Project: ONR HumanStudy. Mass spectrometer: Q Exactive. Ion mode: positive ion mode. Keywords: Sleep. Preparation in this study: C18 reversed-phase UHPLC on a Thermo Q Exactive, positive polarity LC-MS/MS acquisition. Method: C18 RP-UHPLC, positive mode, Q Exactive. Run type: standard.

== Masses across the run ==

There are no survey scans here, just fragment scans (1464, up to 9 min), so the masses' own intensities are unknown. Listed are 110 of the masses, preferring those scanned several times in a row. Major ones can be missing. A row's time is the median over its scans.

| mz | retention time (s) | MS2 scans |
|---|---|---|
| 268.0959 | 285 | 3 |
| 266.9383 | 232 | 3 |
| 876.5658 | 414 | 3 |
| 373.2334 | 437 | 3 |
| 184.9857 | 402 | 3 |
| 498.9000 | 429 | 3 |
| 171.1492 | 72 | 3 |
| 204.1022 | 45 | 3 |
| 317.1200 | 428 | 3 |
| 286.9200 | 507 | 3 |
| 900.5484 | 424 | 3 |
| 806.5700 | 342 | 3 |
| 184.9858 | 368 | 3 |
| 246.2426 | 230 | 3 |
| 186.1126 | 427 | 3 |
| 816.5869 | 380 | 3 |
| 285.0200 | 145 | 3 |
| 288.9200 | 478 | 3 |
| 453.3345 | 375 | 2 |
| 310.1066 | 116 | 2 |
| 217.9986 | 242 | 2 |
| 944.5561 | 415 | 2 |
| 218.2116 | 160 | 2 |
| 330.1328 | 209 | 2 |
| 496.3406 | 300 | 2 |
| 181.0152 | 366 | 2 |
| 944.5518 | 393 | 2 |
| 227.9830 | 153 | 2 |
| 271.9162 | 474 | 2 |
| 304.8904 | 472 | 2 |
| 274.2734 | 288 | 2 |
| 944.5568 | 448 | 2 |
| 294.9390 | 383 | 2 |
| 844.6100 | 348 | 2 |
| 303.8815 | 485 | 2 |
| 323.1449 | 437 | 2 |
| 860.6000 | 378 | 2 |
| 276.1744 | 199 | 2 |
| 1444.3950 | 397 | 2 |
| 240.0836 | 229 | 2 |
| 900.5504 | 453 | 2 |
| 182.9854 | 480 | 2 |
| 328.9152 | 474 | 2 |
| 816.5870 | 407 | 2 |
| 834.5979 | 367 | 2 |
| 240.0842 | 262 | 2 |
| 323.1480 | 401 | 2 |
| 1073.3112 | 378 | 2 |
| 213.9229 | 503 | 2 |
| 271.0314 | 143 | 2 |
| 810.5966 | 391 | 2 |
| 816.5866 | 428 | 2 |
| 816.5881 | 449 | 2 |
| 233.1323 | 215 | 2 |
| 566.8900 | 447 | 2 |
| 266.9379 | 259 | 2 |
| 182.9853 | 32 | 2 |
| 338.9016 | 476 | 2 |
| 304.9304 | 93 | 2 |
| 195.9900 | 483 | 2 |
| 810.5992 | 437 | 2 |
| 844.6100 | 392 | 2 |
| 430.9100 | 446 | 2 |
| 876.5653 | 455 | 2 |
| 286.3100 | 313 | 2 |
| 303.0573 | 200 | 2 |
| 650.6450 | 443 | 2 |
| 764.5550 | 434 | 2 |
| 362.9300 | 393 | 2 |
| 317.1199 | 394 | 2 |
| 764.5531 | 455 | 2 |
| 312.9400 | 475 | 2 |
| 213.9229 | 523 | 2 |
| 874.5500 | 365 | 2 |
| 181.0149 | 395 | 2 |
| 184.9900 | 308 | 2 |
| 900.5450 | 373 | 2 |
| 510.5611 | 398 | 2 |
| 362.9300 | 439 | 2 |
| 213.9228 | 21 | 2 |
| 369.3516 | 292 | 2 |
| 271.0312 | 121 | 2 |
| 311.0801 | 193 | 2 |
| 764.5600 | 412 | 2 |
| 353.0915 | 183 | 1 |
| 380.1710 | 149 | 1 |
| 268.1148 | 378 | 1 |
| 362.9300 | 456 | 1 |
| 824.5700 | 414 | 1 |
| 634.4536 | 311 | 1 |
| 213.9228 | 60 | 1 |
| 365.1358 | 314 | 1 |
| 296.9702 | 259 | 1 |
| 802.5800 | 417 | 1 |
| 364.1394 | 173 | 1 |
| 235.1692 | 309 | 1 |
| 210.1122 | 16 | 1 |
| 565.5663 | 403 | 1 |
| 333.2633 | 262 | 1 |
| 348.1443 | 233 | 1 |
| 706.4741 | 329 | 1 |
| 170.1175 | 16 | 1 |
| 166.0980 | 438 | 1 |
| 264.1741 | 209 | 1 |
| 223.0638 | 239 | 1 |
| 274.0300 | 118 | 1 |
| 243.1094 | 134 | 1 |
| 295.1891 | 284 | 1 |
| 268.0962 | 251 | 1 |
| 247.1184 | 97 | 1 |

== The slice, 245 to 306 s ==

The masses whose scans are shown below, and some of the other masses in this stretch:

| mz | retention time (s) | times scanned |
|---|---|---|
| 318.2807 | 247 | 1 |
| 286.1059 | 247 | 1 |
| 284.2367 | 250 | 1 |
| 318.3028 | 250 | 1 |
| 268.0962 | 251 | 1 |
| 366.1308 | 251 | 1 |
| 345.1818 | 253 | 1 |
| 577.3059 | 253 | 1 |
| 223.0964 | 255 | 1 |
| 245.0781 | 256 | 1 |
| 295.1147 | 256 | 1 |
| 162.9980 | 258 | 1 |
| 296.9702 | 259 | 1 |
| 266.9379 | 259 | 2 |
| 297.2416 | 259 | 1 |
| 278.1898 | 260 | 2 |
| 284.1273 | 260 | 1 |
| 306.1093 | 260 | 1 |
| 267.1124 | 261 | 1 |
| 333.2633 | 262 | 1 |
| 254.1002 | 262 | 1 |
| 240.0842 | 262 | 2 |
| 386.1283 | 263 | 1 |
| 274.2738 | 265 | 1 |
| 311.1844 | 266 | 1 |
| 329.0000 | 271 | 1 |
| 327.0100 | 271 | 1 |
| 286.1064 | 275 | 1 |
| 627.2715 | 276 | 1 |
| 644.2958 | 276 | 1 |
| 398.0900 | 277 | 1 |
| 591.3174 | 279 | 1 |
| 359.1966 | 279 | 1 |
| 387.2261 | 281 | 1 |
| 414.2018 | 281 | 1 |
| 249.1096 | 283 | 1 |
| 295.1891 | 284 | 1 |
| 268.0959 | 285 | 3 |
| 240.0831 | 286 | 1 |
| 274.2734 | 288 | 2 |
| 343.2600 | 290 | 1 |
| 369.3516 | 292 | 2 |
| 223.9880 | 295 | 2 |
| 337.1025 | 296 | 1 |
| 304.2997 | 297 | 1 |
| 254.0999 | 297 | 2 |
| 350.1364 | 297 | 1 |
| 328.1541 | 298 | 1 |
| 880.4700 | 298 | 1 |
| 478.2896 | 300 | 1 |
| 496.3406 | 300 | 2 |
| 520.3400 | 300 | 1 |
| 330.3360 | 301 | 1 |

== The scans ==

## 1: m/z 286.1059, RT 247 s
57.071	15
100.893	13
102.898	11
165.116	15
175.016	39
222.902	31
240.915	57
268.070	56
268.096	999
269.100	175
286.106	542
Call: [M+H]+ of C16H15NO4, probably Coumarin 343, O=C(O)c1cc2cc3c4c(c2oc1=O)CCCN4CCC3. Estimated probability 0.76.
Ranked candidates for C16H15NO4 [M+H]+: Coumarin 343, O=C(O)c1cc2cc3c4c(c2oc1=O)CCCN4CCC3 (76%) | something else (24%)
Assigned peaks: 286.106 C16H16NO4+ (precursor) | 268.096 C16H14NO3+ (loss of H2O)

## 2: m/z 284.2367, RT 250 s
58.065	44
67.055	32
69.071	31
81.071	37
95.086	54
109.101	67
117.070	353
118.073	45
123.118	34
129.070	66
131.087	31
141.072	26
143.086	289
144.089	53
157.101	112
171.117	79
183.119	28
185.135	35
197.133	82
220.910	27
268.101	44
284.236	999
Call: C20H30N+; most likely C20H29N as [M+H]+. No structure assigned. Estimated probability 0.89.
Ranked candidates for C20H29N [M+H]+: CN(C)CCC=C1c2ccccc2CCC2CCCCC12 (28%) | something else (72%)
Assigned peaks: 284.236 C20H30N+ (precursor) | 197.133 C15H17+ (loss of C5H13N) | 171.117 C13H15+ | 157.101 C12H13+ | 143.086 C11H11+ | 129.070 C10H9+ | 117.070 C9H9+ | 109.101 C8H13+ | 95.086 C7H11+ | 81.071 C6H9+ | 69.071 C5H9+ | 67.055 C5H7+ | 58.065 C3H8N+

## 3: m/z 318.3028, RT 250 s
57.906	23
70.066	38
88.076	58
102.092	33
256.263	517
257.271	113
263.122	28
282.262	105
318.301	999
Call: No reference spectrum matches. No confident formula.

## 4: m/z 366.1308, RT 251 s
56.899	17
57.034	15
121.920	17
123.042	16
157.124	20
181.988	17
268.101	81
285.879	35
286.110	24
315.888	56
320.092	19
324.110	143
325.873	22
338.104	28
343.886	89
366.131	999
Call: Ion formula C19H21NNaO5+; adduct and structure open. This ion alone may not settle the call.

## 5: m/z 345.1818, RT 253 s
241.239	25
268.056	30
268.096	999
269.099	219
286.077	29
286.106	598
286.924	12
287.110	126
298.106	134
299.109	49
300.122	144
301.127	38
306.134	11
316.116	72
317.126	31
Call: Best ion formula, uncertain: C19H25N2O4+. This scan alone may not settle the call. Estimated probability 0.71.
Ranked candidates for C19H21NO4 [M+NH4]+: CC(C)OC(=O)c1cc2cc3c4c(c2oc1=O)CCCN4CCC3 (27%) | something else (73%)
Assigned peaks: 300.122 C17H18NO4+ (loss of C2H7N) | 286.106 C16H16NO4+ (loss of C3H9N) | 268.096 C16H14NO3+

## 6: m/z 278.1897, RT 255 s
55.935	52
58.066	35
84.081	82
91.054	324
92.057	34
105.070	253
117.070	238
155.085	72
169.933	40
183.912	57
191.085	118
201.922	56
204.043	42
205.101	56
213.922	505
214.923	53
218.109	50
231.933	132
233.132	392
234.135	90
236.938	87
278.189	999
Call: Ion formula C20H24N+; adduct and structure open. Estimated probability 1.00.
Assigned peaks: 278.189 C20H24N+ (precursor) | 233.132 C18H17+ (loss of C2H7N) | 205.101 C16H13+ (loss of C4H11N) | 191.085 C15H11+ (loss of C5H13N) | 155.085 C12H11+ | 117.070 C9H9+ | 105.070 C8H9+ | 91.054 C7H7+ | 84.081 C5H10N+ | 58.066 C3H8N+

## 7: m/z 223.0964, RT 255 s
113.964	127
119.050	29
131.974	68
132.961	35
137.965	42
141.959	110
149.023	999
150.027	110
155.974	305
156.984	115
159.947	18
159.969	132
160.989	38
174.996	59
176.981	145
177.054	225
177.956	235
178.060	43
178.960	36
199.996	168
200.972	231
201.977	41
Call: [M+H]+ of C12H14O4: Diethyl phthalate, CCOC(=O)c1ccccc1C(=O)OCC. Much of the strong signal is not assigned to this ion.

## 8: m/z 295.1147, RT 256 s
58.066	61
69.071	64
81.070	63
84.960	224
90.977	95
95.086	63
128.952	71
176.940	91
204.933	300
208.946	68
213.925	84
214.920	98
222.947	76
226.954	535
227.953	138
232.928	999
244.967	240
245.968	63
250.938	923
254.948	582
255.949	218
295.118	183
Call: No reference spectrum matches. No confident formula.

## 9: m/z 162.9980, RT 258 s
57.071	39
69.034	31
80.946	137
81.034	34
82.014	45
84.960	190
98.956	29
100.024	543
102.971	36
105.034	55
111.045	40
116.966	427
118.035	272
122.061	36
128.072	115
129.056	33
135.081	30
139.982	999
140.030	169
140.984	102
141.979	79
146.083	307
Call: Reads as inorganic or metal-containing ion. This scan alone may not settle the call. Estimated probability 0.78.

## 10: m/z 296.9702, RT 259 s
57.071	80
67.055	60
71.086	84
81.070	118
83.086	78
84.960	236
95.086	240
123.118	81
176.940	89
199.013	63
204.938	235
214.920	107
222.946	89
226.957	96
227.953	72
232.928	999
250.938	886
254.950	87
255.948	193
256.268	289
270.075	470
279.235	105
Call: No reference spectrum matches. No confident formula.

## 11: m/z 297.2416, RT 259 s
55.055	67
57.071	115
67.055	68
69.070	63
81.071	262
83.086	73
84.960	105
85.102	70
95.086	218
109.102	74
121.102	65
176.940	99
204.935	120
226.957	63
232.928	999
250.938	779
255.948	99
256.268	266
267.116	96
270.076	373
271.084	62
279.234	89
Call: Ion formula C18H33O3+; adduct and structure open. Much of the strong signal is not assigned to this ion.

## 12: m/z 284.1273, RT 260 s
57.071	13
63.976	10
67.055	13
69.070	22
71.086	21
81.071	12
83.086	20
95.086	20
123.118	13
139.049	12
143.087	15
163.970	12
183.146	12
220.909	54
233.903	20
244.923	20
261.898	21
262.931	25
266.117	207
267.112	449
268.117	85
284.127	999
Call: Best ion formula, uncertain: C17H18NO3+. This spectrum alone may not be enough to confirm it.

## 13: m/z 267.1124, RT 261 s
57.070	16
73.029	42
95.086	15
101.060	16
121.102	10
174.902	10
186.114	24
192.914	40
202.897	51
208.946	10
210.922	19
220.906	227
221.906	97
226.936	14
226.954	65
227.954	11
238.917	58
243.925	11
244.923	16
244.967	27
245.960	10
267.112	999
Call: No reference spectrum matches. No confident formula.

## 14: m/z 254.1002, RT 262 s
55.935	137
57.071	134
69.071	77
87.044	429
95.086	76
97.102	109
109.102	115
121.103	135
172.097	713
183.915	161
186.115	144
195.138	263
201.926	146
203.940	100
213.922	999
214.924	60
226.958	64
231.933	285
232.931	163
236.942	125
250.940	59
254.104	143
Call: Best ion formula, uncertain: C10H17NNaO5+. Much of the strong signal is not assigned to this ion.

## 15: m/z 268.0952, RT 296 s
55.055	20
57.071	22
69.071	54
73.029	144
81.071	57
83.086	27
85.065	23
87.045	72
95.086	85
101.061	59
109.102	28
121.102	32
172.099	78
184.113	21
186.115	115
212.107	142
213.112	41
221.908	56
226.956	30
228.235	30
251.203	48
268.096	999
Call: Best ion formula, uncertain: C16H14NO3+. This scan alone may not settle the call.

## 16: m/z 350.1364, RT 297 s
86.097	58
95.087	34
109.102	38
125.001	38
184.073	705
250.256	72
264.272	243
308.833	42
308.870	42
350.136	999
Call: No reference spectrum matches. No confident formula.

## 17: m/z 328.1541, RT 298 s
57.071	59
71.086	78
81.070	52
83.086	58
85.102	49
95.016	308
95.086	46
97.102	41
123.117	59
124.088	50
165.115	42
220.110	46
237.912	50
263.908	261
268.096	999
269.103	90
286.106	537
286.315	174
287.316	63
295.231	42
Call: C19H22NO4+; most likely C19H21NO4 as [M+H]+. No structure assigned. Estimated probability 0.87.
Ranked candidates for C19H21NO4 [M+H]+: CC(C)OC(=O)c1cc2cc3c4c(c2oc1=O)CCCN4CCC3 (27%) | Naloxone, C=CCN1CCC23c4c5ccc(O)c4OC2C(=O)CCC3(O)C1C5 (7%) | something else (66%)
Assigned peaks: 286.106 C16H16NO4+ (loss of C3H6) | 268.096 C16H14NO3+ (loss of C3H8O) | 123.117 C9H15+ | 97.102 C7H13+ | 95.086 C7H11+ | 85.102 C6H13+ | 83.086 C6H11+ | 81.070 C6H9+ | 71.086 C5H11+ | 57.071 C4H9+

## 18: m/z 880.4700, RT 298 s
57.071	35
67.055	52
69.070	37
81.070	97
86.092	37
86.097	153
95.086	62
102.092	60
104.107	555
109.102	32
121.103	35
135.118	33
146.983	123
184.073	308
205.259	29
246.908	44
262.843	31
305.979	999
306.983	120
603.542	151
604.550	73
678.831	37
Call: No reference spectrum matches. No confident formula.

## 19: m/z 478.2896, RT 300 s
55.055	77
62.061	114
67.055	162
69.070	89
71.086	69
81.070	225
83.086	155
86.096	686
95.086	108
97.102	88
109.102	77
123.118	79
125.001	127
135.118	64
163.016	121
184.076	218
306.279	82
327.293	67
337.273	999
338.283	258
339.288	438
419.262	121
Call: Best ion formula, uncertain: C23H45NO7P+. Estimated probability 0.75. Class: Glycerophospholipids.
Assigned peaks: 339.288 C21H39O3+ | 338.283 C17H41NO3P+ | 337.273 C21H37O3+ | 306.279 C20H36NO+ | 184.076 C12H10NO+ | 135.118 C10H15+ | 123.118 C9H15+ | 109.102 C8H13+ | 97.102 C7H13+ | 95.086 C7H11+ | 86.096 C5H12N+ | 83.086 C6H11+ | 81.070 C6H9+ | 71.086 C5H11+ | 69.070 C5H9+ | 67.055 C5H7+ | 62.061 C2H8NO+ | 55.055 C4H7+

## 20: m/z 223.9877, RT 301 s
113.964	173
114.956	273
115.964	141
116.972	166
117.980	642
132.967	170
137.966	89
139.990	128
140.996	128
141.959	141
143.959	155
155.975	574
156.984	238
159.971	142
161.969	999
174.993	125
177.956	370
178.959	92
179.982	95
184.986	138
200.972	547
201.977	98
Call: Reads as inorganic or metal-containing ion. Estimated probability 0.80.

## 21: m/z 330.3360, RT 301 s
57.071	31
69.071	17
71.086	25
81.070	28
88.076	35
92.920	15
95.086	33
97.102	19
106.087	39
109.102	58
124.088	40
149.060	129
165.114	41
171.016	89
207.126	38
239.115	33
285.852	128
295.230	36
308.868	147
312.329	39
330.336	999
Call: Ion formula C20H44NO2+; adduct and structure open.

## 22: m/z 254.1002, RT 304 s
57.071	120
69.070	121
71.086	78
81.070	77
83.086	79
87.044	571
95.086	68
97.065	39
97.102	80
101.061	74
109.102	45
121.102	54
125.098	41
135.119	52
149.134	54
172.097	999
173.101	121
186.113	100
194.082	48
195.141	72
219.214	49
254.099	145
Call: [M+Na]+ of C10H17NO5; best candidate, uncertain: 2-[acetyl(2-acetyloxyethyl)amino]ethyl acetate, CC(=O)OCCN(CCOC(C)=O)C(C)=O. Estimated probability 0.60.
Ranked candidates for C10H17NO5 [M+Na]+: 2-[acetyl(2-acetyloxyethyl)amino]ethyl acetate, CC(=O)OCCN(CCOC(C)=O)C(C)=O (60%) | something else (40%)
Assigned peaks: 254.099 C10H17NNaO5+ (precursor) | 194.082 C10H12NO3+ | 186.113 C9H16NO3+ (loss of CHNaO2) | 172.097 C8H14NO3+ (loss of C2H3NaO2) | 97.102 C7H13+ | 95.086 C7H11+ | 87.044 C4H7O2+ | 83.086 C6H11+ | 81.070 C6H9+ | 71.086 C5H11+ | 69.070 C5H9+ | 57.071 C4H9+

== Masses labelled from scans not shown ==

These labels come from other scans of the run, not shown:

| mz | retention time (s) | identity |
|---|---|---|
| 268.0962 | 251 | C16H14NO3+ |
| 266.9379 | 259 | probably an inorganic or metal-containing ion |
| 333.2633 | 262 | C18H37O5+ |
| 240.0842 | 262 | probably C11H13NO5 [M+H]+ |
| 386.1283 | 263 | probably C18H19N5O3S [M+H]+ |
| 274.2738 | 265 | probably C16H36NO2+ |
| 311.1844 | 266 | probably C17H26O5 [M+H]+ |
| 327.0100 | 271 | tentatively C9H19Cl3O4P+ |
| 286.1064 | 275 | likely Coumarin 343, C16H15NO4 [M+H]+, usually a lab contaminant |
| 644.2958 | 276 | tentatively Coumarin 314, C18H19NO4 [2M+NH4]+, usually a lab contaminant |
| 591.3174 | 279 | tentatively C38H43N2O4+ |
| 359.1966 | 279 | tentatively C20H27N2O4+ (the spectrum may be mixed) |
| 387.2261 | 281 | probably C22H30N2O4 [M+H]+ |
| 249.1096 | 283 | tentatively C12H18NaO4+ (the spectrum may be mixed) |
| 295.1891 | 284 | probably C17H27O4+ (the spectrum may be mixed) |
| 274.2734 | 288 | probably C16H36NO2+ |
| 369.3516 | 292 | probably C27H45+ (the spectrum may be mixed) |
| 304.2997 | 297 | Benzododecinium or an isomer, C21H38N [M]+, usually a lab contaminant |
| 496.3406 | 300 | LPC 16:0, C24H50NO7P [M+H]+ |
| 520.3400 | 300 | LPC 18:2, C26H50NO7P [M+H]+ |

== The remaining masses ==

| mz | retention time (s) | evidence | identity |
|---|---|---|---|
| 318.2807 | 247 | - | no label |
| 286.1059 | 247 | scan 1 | likely Coumarin 343, C16H15NO4 [M+H]+, usually a lab contaminant |
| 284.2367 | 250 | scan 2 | probably C20H29N [M+H]+ |
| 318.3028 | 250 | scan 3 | no label |
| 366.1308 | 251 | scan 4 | probably C19H21NNaO5+ |
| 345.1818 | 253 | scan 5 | tentatively C19H25N2O4+ |
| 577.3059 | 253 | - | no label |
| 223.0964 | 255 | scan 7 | likely Diethyl phthalate, C12H14O4 [M+H]+ (the spectrum may be mixed), usually a lab contaminant |
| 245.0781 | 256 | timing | probably [M+Na]+ of the molecule that gives 223.0964 (likely Diethyl phthalate), usually a lab contaminant |
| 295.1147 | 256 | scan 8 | no label |
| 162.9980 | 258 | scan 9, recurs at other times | probably an inorganic or metal-containing ion (perhaps background, or a peak's tail) |
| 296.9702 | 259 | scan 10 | no label |
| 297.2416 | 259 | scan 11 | probably C18H33O3+ (the spectrum may be mixed) |
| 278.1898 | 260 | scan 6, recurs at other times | C20H24N+ (perhaps background, or a peak's tail) |
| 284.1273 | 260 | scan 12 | tentatively C17H18NO3+ |
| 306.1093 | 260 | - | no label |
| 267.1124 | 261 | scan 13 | no label |
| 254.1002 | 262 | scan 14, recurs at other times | tentatively C10H17NNaO5+ (the spectrum may be mixed) (perhaps background, or a peak's tail) |
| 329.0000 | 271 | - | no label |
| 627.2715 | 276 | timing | probably [2M+H]+ of the molecule that gives 644.2958 (tentatively Coumarin 314), usually a lab contaminant |
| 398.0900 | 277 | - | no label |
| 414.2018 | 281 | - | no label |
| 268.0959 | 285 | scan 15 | tentatively C16H14NO3+ |
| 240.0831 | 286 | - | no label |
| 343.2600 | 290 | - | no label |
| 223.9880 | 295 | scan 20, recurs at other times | probably an inorganic or metal-containing ion (perhaps background, or a peak's tail) |
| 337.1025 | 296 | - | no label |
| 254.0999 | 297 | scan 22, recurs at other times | tentatively 2-[acetyl(2-acetyloxyethyl)amino]ethyl acetate, C10H17NO5 [M+Na]+, usually a lab contaminant (perhaps background, or a peak's tail) |
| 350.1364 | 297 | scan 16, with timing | probably [M+Na]+ of the molecule that gives 328.1541 (C19H21NO4) |
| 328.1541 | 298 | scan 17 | probably C19H21NO4 [M+H]+ |
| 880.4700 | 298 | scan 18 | no label |
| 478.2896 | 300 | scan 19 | tentatively C23H45NO7P+ |
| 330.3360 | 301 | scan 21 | probably C20H44NO2+ |

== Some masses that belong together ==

- At 255 s, 2 masses probably come from one molecule, likely Diethyl phthalate (C12H14O4), usually a lab contaminant: 223.0964 [M+H]+ and 245.0781 [M+Na]+.
- At 276 s, 2 masses probably come from one molecule, tentatively Coumarin 314 (C18H19NO4), usually a lab contaminant: 644.2958 [2M+NH4]+ and 627.2715 [2M+H]+.
- At 298 s, 2 masses probably come from one molecule, C19H21NO4: 328.1541 [M+H]+ and 350.1364 [M+Na]+.